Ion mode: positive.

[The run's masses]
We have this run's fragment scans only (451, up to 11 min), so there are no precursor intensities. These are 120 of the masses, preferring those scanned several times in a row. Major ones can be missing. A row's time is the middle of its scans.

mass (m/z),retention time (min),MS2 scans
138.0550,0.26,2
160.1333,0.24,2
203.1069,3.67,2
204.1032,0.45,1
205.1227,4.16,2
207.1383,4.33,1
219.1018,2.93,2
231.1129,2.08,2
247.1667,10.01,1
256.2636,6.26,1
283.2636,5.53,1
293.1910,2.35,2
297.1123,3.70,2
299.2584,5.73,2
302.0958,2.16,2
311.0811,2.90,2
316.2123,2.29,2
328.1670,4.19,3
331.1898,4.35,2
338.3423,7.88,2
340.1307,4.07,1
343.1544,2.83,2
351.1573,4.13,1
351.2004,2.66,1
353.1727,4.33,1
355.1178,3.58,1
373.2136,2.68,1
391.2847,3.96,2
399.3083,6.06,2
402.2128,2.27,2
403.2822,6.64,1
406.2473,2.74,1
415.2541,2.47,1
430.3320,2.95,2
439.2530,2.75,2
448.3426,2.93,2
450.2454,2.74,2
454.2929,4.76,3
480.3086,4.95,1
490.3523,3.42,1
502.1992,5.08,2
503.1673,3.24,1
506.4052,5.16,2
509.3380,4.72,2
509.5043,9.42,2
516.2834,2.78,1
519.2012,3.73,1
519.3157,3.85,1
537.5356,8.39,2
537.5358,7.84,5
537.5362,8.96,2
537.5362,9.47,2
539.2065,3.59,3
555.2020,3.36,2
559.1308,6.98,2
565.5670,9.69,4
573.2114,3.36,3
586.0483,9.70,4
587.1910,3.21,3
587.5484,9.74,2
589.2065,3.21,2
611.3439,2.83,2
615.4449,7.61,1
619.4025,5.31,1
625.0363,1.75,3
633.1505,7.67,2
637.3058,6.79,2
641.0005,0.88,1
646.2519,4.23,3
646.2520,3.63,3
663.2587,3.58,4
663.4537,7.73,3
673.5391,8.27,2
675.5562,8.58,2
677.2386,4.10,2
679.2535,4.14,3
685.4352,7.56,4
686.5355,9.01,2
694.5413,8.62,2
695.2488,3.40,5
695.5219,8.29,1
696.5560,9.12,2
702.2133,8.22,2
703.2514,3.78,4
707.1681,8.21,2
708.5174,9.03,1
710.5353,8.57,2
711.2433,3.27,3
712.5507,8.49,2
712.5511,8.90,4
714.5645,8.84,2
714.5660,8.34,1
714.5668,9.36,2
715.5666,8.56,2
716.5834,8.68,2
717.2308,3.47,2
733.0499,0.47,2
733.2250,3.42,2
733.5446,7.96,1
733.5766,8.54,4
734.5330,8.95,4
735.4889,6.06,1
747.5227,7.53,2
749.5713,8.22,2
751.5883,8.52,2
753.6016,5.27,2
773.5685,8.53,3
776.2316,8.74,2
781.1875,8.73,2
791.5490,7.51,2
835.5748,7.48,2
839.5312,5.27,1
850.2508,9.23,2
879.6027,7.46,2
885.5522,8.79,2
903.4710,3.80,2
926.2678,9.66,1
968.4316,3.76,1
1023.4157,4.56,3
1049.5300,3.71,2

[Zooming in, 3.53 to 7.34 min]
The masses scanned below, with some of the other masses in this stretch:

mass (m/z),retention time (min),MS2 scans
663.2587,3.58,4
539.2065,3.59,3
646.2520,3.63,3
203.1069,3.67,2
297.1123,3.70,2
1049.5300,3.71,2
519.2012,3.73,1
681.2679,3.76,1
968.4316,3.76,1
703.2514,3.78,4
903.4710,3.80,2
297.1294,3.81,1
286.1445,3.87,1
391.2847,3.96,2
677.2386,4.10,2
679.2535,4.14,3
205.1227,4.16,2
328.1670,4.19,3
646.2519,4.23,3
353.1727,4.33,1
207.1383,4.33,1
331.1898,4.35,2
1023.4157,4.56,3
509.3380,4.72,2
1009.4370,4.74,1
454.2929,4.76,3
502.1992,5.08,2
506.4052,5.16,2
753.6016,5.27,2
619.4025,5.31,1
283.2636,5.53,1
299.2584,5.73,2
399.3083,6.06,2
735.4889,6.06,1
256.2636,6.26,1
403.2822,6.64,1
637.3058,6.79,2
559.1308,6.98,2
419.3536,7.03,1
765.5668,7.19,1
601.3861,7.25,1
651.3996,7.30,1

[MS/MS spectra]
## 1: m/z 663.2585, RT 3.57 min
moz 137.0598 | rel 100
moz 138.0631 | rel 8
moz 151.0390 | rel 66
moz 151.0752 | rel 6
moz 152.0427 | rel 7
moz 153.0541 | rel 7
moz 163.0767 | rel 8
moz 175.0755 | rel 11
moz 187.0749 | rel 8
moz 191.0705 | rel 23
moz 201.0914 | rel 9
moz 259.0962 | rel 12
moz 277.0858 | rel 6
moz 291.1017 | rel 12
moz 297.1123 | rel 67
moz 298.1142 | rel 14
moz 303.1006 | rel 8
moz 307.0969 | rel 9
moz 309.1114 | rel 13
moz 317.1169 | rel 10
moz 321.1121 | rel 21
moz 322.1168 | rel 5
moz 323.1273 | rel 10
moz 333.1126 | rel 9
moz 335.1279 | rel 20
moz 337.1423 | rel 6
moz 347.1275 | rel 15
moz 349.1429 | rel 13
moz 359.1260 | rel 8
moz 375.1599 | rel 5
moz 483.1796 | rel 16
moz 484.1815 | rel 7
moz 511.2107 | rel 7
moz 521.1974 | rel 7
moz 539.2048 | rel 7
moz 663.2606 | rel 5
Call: Best ion formula, uncertain: C40H39O9+. (p = 0.59).
Peak formulas, by exact mass:
137.0598: C8H9O2+
151.0390: C8H7O3+
151.0752: C9H11O2+
153.0541: C8H9O3+
175.0755: C11H11O2+
187.0749: C12H11O2+
191.0705: C11H11O3+
201.0914: C13H13O2+
259.0962: C15H15O4+
277.0858: C18H13O3+
291.1017: C19H15O3+
297.1123: C18H17O4+
307.0969: C19H15O4+
309.1114: C19H17O4+
317.1169: C21H17O3+
321.1121: C20H17O4+
323.1273: C20H19O4+
333.1126: C21H17O4+
335.1279: C21H19O4+
347.1275: C22H19O4+
349.1429: C22H21O4+
375.1599: C24H23O4+
483.1796: C30H27O6+
511.2107: C32H31O6+
521.1974: C33H29O6+
663.2606: precursor

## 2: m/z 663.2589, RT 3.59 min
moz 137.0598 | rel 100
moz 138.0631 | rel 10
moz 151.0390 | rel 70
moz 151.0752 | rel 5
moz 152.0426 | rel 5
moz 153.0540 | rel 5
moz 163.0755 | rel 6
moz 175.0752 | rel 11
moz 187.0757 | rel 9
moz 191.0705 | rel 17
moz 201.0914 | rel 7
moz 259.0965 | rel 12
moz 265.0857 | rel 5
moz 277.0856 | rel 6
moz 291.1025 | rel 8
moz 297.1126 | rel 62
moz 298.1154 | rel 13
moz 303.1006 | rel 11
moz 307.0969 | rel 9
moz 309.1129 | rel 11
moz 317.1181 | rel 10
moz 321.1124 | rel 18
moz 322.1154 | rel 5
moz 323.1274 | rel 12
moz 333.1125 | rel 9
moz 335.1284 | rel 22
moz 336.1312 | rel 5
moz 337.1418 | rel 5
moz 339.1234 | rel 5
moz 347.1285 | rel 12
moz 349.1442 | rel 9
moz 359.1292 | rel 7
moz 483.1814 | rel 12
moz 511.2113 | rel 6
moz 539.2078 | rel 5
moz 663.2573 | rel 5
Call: Best ion formula, uncertain: C40H39O9+. (p = 0.59).
Peak formulas, by exact mass:
137.0598: C8H9O2+
151.0390: C8H7O3+
151.0752: C9H11O2+
153.0540: C8H9O3+
163.0755: C10H11O2+
175.0752: C11H11O2+
187.0757: C12H11O2+
191.0705: C11H11O3+
201.0914: C13H13O2+
259.0965: C15H15O4+
265.0857: C17H13O3+
277.0856: C18H13O3+
291.1025: C19H15O3+
297.1126: C18H17O4+
307.0969: C19H15O4+
309.1129: C19H17O4+
317.1181: C21H17O3+
321.1124: C20H17O4+
323.1274: C20H19O4+
333.1125: C21H17O4+
335.1284: C21H19O4+
339.1234: C20H19O5+
347.1285: C22H19O4+
349.1442: C22H21O4+
359.1292: C23H19O4+
483.1814: C30H27O6+
511.2113: C32H31O6+
539.2078: C33H31O7+
663.2573: precursor

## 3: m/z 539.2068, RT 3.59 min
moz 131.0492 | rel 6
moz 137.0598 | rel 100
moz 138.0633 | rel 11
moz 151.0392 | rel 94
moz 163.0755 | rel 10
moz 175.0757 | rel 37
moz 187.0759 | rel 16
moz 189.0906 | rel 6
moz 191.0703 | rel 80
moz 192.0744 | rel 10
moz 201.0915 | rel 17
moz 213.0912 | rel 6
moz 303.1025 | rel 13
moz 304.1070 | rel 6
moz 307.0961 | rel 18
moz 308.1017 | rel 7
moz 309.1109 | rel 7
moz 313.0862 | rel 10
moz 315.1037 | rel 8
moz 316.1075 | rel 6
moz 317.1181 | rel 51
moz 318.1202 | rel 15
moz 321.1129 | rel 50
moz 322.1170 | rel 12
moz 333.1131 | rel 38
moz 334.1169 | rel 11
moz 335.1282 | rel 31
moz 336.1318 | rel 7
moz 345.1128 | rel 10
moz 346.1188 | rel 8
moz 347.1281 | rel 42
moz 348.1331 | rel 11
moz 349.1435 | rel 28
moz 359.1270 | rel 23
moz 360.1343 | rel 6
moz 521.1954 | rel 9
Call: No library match. Formula candidates: C25H35N2O9S+ 0.15.

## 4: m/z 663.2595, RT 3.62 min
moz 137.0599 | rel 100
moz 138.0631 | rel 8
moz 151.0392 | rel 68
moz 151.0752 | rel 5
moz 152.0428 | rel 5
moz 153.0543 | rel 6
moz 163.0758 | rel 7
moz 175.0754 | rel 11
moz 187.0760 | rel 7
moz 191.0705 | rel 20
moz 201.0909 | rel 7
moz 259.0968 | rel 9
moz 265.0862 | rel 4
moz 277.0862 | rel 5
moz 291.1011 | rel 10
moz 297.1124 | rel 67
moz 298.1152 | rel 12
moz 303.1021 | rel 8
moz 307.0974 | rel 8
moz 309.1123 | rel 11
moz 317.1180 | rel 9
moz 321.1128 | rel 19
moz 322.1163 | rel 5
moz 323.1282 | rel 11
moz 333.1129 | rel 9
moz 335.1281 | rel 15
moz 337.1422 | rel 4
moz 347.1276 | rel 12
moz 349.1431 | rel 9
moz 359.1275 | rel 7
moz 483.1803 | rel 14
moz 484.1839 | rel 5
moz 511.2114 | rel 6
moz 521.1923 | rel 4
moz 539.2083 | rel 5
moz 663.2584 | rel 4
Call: Best ion formula, uncertain: C40H39O9+. (p = 0.59).
Peak formulas, by exact mass:
137.0599: C8H9O2+
151.0392: C8H7O3+
151.0752: C9H11O2+
153.0543: C8H9O3+
163.0758: C10H11O2+
175.0754: C11H11O2+
187.0760: C12H11O2+
191.0705: C11H11O3+
201.0909: C13H13O2+
259.0968: C15H15O4+
265.0862: C17H13O3+
277.0862: C18H13O3+
291.1011: C19H15O3+
297.1124: C18H17O4+
303.1021: C20H15O3+
307.0974: C19H15O4+
309.1123: C19H17O4+
317.1180: C21H17O3+
321.1128: C20H17O4+
323.1282: C20H19O4+
333.1129: C21H17O4+
335.1281: C21H19O4+
347.1276: C22H19O4+
349.1431: C22H21O4+
359.1275: C23H19O4+
483.1803: C30H27O6+
511.2114: C32H31O6+
539.2083: C33H31O7+
663.2584: precursor

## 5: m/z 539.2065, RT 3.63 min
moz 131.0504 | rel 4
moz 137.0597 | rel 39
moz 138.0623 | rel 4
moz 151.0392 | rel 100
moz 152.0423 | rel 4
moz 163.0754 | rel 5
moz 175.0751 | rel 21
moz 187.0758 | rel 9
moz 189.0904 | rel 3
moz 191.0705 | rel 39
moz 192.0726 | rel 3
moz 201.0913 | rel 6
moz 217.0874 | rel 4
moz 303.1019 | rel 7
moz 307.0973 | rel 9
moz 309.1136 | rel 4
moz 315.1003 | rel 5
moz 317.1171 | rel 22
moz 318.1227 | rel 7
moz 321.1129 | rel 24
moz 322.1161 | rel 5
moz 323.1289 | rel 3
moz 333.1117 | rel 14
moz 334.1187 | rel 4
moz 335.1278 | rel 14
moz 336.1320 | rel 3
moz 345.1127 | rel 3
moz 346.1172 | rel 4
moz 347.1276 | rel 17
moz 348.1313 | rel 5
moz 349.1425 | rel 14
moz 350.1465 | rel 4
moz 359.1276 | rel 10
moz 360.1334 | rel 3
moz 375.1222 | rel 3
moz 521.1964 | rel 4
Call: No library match. Formula candidates: C25H35N2O9S+ 0.26.

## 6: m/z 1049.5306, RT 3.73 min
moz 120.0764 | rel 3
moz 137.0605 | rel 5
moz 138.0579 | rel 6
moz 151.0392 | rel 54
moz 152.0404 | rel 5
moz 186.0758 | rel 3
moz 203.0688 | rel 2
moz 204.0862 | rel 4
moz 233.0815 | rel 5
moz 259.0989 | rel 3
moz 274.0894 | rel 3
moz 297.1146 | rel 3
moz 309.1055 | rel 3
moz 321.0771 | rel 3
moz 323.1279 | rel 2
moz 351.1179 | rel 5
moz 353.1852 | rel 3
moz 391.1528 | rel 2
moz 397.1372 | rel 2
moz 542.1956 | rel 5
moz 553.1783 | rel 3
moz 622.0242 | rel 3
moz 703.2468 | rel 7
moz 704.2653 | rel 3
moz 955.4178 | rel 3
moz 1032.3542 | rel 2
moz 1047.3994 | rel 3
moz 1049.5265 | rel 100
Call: Likely formula C52H82O20 ([M+Na]+, ion C52H82NaO20+). This ion alone may not settle the call. (p = 0.89).
Peak formulas, by exact mass:
137.0605: C8H9O2+
151.0392: C8H7O3+
203.0688: C10H12NaO3+
233.0815: C13H13O4+
321.0771: C19H13O5+
323.1279: C20H19O4+
351.1179: C28H15+
391.1528: C22H24NaO5+
703.2468: C31H43O18+
1049.5265: precursor

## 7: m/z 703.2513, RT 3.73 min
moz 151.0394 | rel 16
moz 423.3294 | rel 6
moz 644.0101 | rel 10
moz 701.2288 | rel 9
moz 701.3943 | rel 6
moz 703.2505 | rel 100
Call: Best ion formula, uncertain: C40H40NaO10+. This scan alone may not settle the call.

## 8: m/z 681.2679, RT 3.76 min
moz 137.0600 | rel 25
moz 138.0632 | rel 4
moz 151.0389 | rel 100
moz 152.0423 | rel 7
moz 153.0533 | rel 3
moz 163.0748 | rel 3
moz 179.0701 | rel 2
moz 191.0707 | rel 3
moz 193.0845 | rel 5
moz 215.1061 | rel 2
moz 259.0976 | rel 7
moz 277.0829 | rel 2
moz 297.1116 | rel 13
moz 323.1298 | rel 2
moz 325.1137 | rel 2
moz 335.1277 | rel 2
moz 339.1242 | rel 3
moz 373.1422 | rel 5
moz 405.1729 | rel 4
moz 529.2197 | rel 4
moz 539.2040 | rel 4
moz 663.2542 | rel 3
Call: Tentatively Ramonanin B, (rel)-, C=C1C(c2ccc(O)c(OC)c2)OC(c2ccc(O)c(OC)c2)C12CCC1=C(C2)C(c2ccc(O)c(OC)c2)OC1c1ccc(O)c(OC)c1 (C40H40O10, [M+H]+). (p = 0.68).
Candidates for C40H40O10 [M+H]+, with the chance of each:
Ramonanin B, (rel)-, C=C1C(c2ccc(O)c(OC)c2)OC(c2ccc(O)c(OC)c2)C12CCC1=C(C2)C(c2ccc(O)c(OC)c2)OC1c1ccc(O)c(OC)c1, p=68%
not listed, p=32%
Peak formulas, by exact mass:
137.0600: C8H9O2+
151.0389: C8H7O3+
259.0976: C15H15O4+
297.1116: C18H17O4+

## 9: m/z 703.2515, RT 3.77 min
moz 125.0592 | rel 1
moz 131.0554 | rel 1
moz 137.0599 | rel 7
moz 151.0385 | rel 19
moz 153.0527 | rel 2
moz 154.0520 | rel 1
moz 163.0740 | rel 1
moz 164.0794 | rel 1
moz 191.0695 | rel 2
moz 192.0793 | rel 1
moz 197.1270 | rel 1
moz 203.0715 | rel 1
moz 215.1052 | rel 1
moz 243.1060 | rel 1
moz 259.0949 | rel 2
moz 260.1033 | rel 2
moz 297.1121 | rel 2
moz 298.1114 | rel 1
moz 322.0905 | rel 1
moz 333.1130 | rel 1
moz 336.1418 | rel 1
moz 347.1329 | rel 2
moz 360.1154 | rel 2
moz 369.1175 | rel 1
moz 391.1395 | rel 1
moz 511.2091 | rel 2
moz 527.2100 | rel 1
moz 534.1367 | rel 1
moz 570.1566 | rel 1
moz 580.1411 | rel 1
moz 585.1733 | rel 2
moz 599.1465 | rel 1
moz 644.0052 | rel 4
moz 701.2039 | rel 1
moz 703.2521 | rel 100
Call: Appears at about the same time as scan 8, and together they fit one molecule, C40H40O10, as [M+H]+ there and [M+Na]+ here. That would make the ion C40H40NaO10+.
Peak formulas, by exact mass:
125.0592: C7H9O2+
137.0599: C8H9O2+
151.0385: C8H7O3+
153.0527: C6H10NaO3+
163.0740: C8H12NaO2+
203.0715: C12H11O3+
215.1052: C12H16NaO2+
259.0949: C13H16NaO4+
297.1121: C18H17O4+
333.1130: C21H17O4+
391.1395: C20H23O8+
511.2091: C30H32NaO6+
585.1733: C31H30NaO10+
703.2521: precursor

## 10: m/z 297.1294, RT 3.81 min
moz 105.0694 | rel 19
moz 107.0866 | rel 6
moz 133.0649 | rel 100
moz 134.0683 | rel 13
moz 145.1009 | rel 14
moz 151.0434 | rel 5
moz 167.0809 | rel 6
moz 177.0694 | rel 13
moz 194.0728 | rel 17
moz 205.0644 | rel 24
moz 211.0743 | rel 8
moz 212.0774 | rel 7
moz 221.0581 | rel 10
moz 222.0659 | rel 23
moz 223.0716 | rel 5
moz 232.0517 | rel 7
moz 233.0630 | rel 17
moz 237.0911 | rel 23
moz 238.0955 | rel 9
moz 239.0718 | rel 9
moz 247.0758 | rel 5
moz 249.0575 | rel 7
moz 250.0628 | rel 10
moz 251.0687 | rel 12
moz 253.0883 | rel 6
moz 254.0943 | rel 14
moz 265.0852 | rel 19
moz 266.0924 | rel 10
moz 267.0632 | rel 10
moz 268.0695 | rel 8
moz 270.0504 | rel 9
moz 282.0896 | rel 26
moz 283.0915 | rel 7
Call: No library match. No confident formula. Small ions: 145.1009 C11H13+, 105.0694 C8H9+.

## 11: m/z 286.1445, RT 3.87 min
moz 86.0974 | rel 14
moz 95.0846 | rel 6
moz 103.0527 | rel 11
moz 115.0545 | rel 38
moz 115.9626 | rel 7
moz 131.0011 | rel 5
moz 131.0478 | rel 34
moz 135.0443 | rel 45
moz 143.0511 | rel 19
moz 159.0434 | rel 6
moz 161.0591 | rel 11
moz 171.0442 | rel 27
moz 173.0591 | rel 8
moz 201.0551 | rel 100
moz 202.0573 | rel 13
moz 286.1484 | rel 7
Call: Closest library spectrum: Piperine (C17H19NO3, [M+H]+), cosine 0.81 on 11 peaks; too weak to name it. Formula candidates: C17H20NO3+ 0.72. If right, neutral C17H19NO3, [M+H]+. Assuming C17H20NO3+: assigned ions: 201.0551 C12H9O3+, 173.0591 C11H9O2+, 171.0442 C11H7O2+, 161.0591 C10H9O2+, 159.0434 C10H7O2+, 135.0443 C8H7O2+, 115.0545 C9H7+, 86.0974 C5H12N+.

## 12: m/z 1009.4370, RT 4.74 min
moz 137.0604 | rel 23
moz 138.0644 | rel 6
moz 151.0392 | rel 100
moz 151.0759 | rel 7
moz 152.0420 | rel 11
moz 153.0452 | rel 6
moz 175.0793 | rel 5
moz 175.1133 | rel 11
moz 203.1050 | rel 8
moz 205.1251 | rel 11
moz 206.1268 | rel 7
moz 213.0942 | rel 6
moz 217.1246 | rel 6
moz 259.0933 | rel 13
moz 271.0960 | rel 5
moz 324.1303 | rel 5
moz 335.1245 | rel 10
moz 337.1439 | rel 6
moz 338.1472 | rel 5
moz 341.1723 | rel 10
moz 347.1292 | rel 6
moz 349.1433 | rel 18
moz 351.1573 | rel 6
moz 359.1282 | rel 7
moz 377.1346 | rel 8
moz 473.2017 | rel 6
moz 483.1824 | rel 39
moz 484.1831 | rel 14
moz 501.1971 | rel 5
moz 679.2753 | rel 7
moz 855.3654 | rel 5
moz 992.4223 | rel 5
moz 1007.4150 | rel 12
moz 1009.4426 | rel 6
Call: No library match. No confident formula. Small ions: 151.0759 C9H11O2+, 137.0604 C8H9O2+.

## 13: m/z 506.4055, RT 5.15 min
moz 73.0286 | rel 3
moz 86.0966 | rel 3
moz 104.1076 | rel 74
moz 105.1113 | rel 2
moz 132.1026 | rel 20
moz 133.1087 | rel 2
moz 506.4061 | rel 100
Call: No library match. Formula candidates: C27H56NO7+ 0.82. Small ions: 132.1026 C6H14NO2+, 104.1076 C5H14NO+.

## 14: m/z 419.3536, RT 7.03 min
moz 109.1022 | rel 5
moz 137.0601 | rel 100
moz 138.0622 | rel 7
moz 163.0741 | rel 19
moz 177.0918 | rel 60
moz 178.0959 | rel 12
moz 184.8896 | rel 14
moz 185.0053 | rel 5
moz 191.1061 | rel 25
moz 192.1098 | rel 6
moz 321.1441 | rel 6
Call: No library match. Formula candidates: C27H47O3+ 0.43. Small ions: 137.0601 C8H9O2+.

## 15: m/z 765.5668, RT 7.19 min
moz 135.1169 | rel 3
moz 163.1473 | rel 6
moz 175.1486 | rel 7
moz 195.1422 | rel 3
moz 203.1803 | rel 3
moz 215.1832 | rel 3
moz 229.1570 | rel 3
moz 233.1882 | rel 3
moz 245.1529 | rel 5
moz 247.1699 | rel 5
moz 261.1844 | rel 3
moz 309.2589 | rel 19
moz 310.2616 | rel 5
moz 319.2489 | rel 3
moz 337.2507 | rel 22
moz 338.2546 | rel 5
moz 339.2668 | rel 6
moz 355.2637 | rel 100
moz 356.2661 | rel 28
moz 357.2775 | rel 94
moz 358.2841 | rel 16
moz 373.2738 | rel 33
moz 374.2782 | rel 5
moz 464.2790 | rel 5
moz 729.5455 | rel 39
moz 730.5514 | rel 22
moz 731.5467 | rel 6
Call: Best ion formula, uncertain: C48H77O7+. (p = 0.51).
Candidates for C48H76O7 [M+H]+, with the chance of each:
CC(CCC(=O)OC1CCC2(C)C(CCC3C2CC(O)C2(C)C(C(C)CCC(=O)O)CCC32)C1)C1CCC2C3CCC4CC(O)CCC4(C)C3CC(=O)C12C, p=28%
not listed, p=72%
Peak formulas, by exact mass:
175.1486: C13H19+
247.1699: C16H23O2+
309.2589: C23H33+
355.2637: C24H35O2+
373.2738: C24H37O3+
729.5455: C48H73O5+ loss of 2 H2O
730.5514: C48H74O5+•

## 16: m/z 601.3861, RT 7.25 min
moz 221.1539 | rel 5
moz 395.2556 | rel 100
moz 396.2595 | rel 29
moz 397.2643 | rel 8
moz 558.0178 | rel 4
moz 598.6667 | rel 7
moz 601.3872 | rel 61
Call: Best ion formula, uncertain: C37H54NaO5+. This ion alone may not settle the call. (p = 0.77).
Peak formulas, by exact mass:
221.1539: C14H21O2+
395.2556: C24H36NaO3+
601.3872: precursor

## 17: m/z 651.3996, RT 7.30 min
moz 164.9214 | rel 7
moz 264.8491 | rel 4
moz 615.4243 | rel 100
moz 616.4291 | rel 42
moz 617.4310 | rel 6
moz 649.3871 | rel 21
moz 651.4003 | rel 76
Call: Likely formula C35H61ClO7 ([M+Na]+, ion C35H61ClNaO7+). (p = 0.87).
Candidates for C35H61ClO7 [M+Na]+, with the chance of each:
CCC(CCC(C)C1CCC2C3CC(Cl)C4(O)CC(OC5OC(CO)C(O)C(O)C5O)CCC4(C)C3CCC12C)C(C)C, p=46%
not listed, p=54%
Peak formulas, by exact mass:
615.4243: C35H60NaO7+ loss of HCl
651.4003: precursor

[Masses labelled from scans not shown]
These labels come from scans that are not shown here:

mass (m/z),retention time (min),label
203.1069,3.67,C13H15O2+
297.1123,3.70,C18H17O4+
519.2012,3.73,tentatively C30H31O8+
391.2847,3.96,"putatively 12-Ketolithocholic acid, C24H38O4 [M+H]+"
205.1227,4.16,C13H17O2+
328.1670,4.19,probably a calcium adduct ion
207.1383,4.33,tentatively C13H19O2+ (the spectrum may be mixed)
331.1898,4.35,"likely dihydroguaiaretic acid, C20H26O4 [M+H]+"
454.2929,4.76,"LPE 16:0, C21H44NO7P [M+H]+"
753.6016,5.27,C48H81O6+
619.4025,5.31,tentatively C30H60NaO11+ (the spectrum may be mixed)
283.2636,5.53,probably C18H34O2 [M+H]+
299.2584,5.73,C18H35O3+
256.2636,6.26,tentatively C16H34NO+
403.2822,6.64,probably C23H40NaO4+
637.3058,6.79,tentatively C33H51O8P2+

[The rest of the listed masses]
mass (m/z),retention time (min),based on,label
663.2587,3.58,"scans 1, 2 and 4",tentatively C40H39O9+
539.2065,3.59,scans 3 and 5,unknown
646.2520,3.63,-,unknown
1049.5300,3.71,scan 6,probably C52H82O20 [M+Na]+
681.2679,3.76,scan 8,"tentatively Ramonanin B, (rel)-, C40H40O10 [M+H]+"
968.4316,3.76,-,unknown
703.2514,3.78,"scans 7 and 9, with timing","probably [M+Na]+ of the molecule that gives 681.2679 (tentatively Ramonanin B, (rel)-)"
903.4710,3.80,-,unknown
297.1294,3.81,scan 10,unknown
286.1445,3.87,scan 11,unknown
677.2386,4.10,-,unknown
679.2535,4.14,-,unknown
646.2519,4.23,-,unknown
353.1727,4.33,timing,probably [M+Na]+ of the molecule that gives 331.1898 (likely dihydroguaiaretic acid)
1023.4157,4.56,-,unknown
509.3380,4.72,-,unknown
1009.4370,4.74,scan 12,unknown
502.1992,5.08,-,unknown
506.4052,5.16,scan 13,unknown
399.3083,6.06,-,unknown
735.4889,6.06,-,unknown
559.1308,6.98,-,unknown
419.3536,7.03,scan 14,unknown
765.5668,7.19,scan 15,tentatively C48H77O7+
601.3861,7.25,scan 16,tentatively C37H54NaO5+
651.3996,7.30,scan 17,probably C35H61ClO7 [M+Na]+

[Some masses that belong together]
- At 3.76 min, 2 masses probably come from one molecule, tentatively Ramonanin B, (rel)- (C40H40O10): 681.2679 [M+H]+ and 703.2514 [M+Na]+.
- At 4.35 min, 2 masses probably come from one molecule, likely dihydroguaiaretic acid (C20H26O4): 331.1898 [M+H]+ and 353.1727 [M+Na]+.